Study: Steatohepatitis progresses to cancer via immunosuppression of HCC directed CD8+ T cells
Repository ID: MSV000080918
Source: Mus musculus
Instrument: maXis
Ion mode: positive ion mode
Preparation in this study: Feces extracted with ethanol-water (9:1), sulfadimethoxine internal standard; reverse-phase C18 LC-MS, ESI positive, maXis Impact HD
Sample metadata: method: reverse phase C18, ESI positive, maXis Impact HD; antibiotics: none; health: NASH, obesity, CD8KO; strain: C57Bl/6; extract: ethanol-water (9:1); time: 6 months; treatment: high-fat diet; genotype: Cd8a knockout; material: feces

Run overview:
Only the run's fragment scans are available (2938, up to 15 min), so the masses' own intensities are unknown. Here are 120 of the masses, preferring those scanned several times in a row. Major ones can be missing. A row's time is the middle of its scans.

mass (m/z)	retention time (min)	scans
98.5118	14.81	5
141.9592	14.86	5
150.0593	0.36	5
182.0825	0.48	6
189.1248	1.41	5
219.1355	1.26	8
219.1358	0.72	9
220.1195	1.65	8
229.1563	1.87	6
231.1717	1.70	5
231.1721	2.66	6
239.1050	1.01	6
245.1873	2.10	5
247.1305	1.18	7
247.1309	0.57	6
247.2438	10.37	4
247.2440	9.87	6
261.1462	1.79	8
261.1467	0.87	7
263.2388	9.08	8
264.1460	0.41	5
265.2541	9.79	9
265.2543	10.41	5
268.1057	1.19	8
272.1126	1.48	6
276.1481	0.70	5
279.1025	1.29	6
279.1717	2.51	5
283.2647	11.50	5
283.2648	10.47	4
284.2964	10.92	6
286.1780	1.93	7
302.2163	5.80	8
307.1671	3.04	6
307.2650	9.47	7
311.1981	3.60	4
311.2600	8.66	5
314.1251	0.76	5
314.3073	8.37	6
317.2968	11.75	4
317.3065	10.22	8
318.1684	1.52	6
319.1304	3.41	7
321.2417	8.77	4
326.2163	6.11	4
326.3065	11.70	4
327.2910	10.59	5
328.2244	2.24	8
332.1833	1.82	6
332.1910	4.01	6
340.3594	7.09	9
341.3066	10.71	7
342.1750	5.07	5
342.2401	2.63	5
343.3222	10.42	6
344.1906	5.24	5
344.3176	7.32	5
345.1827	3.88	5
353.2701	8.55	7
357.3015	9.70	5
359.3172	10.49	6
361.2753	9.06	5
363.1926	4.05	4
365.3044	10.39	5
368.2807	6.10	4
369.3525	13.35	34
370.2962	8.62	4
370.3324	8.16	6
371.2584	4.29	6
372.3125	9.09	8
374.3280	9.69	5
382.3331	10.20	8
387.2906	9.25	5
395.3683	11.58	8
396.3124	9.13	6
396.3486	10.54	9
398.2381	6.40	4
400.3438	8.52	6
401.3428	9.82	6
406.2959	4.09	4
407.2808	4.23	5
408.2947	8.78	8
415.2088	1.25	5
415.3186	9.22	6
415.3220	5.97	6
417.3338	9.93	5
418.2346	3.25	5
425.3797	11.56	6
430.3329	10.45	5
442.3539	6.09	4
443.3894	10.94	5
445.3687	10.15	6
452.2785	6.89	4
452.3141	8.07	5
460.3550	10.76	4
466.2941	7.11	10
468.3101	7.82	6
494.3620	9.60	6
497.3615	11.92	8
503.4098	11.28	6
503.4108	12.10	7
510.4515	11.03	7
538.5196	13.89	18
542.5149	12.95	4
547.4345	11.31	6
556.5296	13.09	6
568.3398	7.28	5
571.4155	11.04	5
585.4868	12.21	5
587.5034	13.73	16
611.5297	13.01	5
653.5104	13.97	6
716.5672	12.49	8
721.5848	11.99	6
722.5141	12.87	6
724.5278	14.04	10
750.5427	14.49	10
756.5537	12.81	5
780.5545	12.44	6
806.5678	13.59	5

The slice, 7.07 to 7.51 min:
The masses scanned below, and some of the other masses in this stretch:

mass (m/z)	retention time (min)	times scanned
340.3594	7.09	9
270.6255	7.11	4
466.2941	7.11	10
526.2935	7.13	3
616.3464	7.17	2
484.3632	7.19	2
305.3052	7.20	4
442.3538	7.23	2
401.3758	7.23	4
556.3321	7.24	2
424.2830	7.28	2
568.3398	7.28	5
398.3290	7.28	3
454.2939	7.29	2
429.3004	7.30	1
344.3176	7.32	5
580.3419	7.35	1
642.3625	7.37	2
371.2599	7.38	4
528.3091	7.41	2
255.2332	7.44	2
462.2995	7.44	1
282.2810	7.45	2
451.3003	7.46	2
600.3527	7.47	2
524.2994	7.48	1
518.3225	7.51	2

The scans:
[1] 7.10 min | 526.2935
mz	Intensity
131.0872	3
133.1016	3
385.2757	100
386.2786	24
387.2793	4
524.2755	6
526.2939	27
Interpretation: Level 3: LPE 22:6 | C27H44NO7P | [M+H]+.
Annotated peaks:
- 526.2939: precursor
- 385.2757: C25H37O3+

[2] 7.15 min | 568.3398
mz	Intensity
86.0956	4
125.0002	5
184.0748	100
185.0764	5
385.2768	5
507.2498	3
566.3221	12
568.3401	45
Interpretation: Ion formula C30H51NO7P+; adduct and structure open. Likely class: Glycerophospholipids.
Annotated peaks:
- 568.3401: precursor
- 125.0002: C2H6O4P+

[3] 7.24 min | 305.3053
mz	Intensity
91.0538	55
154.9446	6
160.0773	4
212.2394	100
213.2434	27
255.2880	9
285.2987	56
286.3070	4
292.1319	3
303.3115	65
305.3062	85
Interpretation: Ion formula probably C21H38N+. What was isolated is the M+1 isotope of that ion.

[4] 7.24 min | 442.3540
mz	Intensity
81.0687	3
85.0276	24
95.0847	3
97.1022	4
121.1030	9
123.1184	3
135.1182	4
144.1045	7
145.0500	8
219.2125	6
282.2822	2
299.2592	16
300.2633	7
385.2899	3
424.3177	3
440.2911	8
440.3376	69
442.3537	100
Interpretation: Ion formula probably C25H48NO5+.

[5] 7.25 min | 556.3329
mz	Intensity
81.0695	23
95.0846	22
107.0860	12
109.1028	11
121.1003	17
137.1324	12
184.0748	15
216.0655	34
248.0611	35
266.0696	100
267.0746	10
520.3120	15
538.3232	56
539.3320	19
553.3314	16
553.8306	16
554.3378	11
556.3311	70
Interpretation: Neutral losses: H2O to 538.3232, 2 H2O to 520.3120. Fragments with one fitting formula: 137.1324 C10H17+, 107.0860 C8H11+, 81.0695 C6H9+. No confident formula. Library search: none.

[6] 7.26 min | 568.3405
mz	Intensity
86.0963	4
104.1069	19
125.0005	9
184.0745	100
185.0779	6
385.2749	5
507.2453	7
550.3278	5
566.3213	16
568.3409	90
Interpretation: Fragments are those of a lysophosphatidylcholine. Mass fits LPC 22:6, C30H50NO7P, as [M+H]+.
Annotated peaks:
- 568.3409: precursor
- 550.3278: C30H49NO6P+
- 184.0745: C5H15NO4P+
- 125.0005: C2H6O4P+
- 104.1069: C5H14NO+
- 86.0963: C5H12N+

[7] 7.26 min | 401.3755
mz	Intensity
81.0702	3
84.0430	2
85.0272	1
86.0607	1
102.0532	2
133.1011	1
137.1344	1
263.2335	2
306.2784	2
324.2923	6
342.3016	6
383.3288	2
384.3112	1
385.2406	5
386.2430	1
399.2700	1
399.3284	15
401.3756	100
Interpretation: Neutral losses: C3H9N to 342.3016. Fragments with one fitting formula: 133.1011 C10H13+, 86.0607 C4H8NO+, 81.0702 C6H9+. No confident formula. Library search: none.

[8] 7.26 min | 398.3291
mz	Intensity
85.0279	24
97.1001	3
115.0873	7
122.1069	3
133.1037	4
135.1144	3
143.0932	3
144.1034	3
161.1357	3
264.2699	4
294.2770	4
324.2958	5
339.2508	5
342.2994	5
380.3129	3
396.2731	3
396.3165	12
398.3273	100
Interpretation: acylcarnitine; CAR 16:1; C23H43NO4; [M+H]+. Double-bond position and branching are not determined.
Annotated peaks:
- 398.3273: precursor
- 342.2994: C20H40NO3+
- 264.2699: C18H34N+
- 144.1034: C7H14NO2+
- 85.0279: C4H5O2+

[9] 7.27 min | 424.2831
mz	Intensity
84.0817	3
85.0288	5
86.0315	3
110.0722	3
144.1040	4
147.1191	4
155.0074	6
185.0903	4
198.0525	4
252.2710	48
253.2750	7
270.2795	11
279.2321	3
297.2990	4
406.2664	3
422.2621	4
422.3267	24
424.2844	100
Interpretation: Ion formula probably C20H43NO6P+.
Annotated peaks:
- 424.2844: precursor
- 279.2321: C18H31O2+
- 270.2795: C17H36NO+
- 252.2710: C17H34N+
- 198.0525: C5H13NO5P+
- 85.0288: C4H5O2+
- 84.0817: C5H10N+

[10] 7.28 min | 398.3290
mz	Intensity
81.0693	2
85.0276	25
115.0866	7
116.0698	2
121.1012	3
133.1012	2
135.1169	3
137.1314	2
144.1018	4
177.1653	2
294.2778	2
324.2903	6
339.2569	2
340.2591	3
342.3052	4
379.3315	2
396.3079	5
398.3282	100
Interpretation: Lipid: CAR 16:1 (C23H43NO4, [M+H]+).
Annotated peaks:
- 398.3282: precursor
- 324.2903: C20H38NO2+
- 294.2778: C19H36NO+
- 177.1653: C13H21+
- 144.1018: C7H14NO2+
- 135.1169: C10H15+
- 133.1012: C10H13+
- 121.1012: C9H13+
- 116.0698: C5H10NO2+
- 85.0276: C4H5O2+
- 81.0693: C6H9+

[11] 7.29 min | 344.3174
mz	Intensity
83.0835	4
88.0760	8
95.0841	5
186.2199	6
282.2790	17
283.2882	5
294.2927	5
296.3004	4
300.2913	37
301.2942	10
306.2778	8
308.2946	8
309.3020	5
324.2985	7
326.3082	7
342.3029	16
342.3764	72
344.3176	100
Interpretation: Ion formula C20H42NO3+; adduct and structure open. A better scan would help confirm this.

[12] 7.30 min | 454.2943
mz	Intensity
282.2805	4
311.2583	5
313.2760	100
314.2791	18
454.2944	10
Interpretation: lysophosphatidylethanolamine; LPE 16:0; C21H44NO7P; [M+H]+.
Annotated peaks:
- 454.2944: precursor
- 313.2760: C19H37O3+
- 311.2583: C19H35O3+

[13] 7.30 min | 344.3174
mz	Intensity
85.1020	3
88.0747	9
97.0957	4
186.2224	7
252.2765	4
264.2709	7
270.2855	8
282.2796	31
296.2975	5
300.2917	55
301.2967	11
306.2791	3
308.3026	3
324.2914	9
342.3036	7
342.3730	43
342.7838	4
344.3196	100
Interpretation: Ion formula probably C20H42NO3+.
Annotated peaks:
- 344.3196: precursor
- 300.2917: C18H38NO2+
- 296.2975: C19H38NO+
- 282.2796: C18H36NO+
- 264.2709: C18H34N+
- 186.2224: C12H28N+
- 88.0747: C4H10NO+
- 85.1020: C6H13+
Possible structures for C20H42NO3 [M]+ (probability):
- 0.10 C[N+](C)(CCO)CCCCCCCCCCCCCCCC(=O)O (in silico)
- 0.90 none of these

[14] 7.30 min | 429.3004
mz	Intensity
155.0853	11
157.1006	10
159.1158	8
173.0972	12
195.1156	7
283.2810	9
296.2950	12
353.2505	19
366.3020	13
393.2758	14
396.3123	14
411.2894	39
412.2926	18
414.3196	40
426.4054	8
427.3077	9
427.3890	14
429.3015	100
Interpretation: Neutral losses: H2O to 411.2894. No confident formula. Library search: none.

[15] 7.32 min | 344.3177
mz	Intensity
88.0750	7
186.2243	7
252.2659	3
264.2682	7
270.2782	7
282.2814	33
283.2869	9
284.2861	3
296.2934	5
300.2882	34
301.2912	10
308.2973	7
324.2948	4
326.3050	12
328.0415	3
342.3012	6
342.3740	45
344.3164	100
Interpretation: Ion formula probably C20H42NO3+. A better scan would help confirm this.
Annotated peaks:
- 344.3164: precursor
- 326.3050: C20H40NO2+
- 308.2973: C20H38NO+
- 300.2882: C18H38NO2+
- 296.2934: C19H38NO+
- 282.2814: C18H36NO+
- 270.2782: C17H36NO+
- 264.2682: C18H34N+
- 88.0750: C4H10NO+

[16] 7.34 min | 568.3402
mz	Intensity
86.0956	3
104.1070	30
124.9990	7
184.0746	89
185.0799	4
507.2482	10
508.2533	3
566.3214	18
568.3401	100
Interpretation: Lipid: LPC 22:6 (C30H50NO7P, [M+H]+).
Annotated peaks:
- 568.3401: precursor
- 184.0746: C5H15NO4P+
- 124.9990: C2H6O4P+
- 104.1070: C5H14NO+

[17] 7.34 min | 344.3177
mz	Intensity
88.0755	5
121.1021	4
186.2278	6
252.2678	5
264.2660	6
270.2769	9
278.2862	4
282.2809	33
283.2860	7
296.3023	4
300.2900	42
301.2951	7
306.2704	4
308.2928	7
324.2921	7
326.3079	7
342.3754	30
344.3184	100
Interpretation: Ion C20H42NO3+, likely [M+H]+ of C20H41NO3; structure open.
Annotated peaks:
- 344.3184: precursor
- 326.3079: C20H40NO2+
- 300.2900: C18H38NO2+
- 282.2809: C18H36NO+
- 278.2862: C19H36N+
- 252.2678: C17H34N+
- 121.1021: C9H13+
- 88.0755: C4H10NO+

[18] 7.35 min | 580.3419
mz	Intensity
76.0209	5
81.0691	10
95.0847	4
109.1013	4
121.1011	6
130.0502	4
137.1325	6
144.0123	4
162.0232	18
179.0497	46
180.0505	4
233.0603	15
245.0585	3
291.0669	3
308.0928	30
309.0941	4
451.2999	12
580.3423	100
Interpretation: [M+H]+ of C30H49N3O6S; a weak lead is CC(C)=CCCC(C)=CCCC(C)=CCCC(C)=CCSCC(NC(=O)CCC(N)C(=O)O)C(=O)NCC(=O)O or something close to it.
Annotated peaks:
- 580.3423: precursor
- 451.2999: C25H43N2O3S+
- 162.0232: C5H8NO3S+
- 144.0123: C5H6NO2S+
- 137.1325: C10H17+
- 130.0502: C5H8NO3+
- 121.1011: C9H13+
- 109.1013: C8H13+
- 95.0847: C7H11+
- 81.0691: C6H9+
- 76.0209: C2H6NS+

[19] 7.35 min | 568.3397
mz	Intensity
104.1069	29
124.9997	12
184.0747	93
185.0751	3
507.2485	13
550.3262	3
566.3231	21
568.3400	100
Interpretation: LPC 22:6, C30H50NO7P, [M+H]+; lysophosphatidylcholine by its class-specific fragments.
Annotated peaks:
- 568.3400: precursor
- 124.9997: C2H6O4P+
- 104.1069: C5H14NO+

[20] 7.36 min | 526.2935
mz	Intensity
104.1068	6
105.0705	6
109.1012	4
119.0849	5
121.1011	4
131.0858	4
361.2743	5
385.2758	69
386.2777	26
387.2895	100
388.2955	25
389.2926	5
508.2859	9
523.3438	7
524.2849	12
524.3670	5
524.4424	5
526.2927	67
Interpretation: Lipid: LPE 22:6 (C27H44NO7P, [M+H]+).
Annotated peaks:
- 526.2927: precursor
- 508.2859: C27H43NO6P+
- 387.2895: C25H39O3+
- 385.2758: C25H37O3+
- 361.2743: C23H37O3+
- 121.1011: C9H13+
- 119.0849: C9H11+
- 109.1012: C8H13+
- 105.0705: C8H9+

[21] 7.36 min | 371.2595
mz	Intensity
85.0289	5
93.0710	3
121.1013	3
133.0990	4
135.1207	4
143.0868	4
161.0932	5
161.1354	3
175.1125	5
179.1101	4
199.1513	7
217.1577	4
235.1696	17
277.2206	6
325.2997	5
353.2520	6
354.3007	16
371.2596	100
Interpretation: Fragments with one fitting formula: 143.0868 C11H11+, 121.1013 C9H13+, 93.0710 C7H9+, 85.0289 C4H5O2+. No confident formula. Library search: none.

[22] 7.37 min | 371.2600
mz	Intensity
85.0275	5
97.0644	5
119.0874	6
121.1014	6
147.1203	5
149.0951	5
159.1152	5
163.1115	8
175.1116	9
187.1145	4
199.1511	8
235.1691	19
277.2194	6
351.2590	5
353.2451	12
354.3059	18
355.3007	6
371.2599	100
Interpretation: Ion formula C24H35O3+; adduct and structure open.

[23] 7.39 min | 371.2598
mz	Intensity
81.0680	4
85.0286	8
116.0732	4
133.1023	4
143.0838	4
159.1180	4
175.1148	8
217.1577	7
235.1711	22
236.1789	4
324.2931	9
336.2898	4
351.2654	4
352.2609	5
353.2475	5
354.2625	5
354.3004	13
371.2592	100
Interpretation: Ion formula C24H35O3+; adduct and structure open.

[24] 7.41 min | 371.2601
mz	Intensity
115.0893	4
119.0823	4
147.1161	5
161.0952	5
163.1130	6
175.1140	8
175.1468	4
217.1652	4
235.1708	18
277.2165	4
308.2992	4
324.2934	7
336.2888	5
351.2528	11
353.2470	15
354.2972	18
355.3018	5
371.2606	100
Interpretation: Ion formula C24H35O3+; adduct and structure open.

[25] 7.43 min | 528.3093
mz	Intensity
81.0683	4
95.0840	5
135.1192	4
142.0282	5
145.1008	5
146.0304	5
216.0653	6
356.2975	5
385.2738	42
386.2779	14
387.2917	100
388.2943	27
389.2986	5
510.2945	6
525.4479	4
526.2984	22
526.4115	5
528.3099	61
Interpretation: LPE 22:5, C27H46NO7P, [M+H]+; lysophosphatidylethanolamine by its class-specific fragments. Double-bond position and branching are not determined.
Annotated peaks:
- 528.3099: precursor
- 387.2917: C25H39O3+
- 356.2975: C24H38NO+
- 145.1008: C11H13+

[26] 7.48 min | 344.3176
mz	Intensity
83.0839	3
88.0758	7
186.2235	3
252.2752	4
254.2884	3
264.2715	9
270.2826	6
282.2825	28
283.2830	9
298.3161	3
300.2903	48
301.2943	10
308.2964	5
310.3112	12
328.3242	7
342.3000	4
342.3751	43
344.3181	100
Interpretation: Ion formula probably C20H42NO3+. A better scan would help confirm this.

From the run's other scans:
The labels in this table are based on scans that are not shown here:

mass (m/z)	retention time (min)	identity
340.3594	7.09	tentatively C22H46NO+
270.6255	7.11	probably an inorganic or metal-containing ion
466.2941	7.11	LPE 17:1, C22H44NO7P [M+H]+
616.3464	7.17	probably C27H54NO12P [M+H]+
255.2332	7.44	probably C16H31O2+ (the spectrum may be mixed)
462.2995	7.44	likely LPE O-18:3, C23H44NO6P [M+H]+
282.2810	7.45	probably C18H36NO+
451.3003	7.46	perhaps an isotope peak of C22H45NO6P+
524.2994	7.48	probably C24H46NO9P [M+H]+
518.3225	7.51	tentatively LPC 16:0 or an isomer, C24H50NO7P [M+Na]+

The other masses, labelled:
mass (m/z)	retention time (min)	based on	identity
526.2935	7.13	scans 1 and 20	LPE 22:6, C27H44NO7P [M+H]+
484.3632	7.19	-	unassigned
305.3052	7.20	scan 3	perhaps an isotope peak of C21H38N+
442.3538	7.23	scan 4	tentatively C25H48NO5+
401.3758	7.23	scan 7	unassigned
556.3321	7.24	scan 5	unassigned
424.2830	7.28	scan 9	tentatively C20H43NO6P+
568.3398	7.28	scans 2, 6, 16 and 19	LPC 22:6, C30H50NO7P [M+H]+
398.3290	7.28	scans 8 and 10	CAR 16:1, C23H43NO4 [M+H]+
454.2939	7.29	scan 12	LPE 16:0, C21H44NO7P [M+H]+
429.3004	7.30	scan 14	unassigned
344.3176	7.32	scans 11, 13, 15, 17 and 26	probably C20H41NO3 [M+H]+
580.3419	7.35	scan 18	tentatively CC(C)=CCCC(C)=CCCC(C)=CCCC(C)=CCSCC(NC(=O)CCC(N)C(=O)O)C(=O)NCC(=O)O or an isomer, C30H49N3O6S [M+H]+
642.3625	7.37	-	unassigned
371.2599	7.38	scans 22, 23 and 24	probably C24H35O3+
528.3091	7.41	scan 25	LPE 22:5, C27H46NO7P [M+H]+
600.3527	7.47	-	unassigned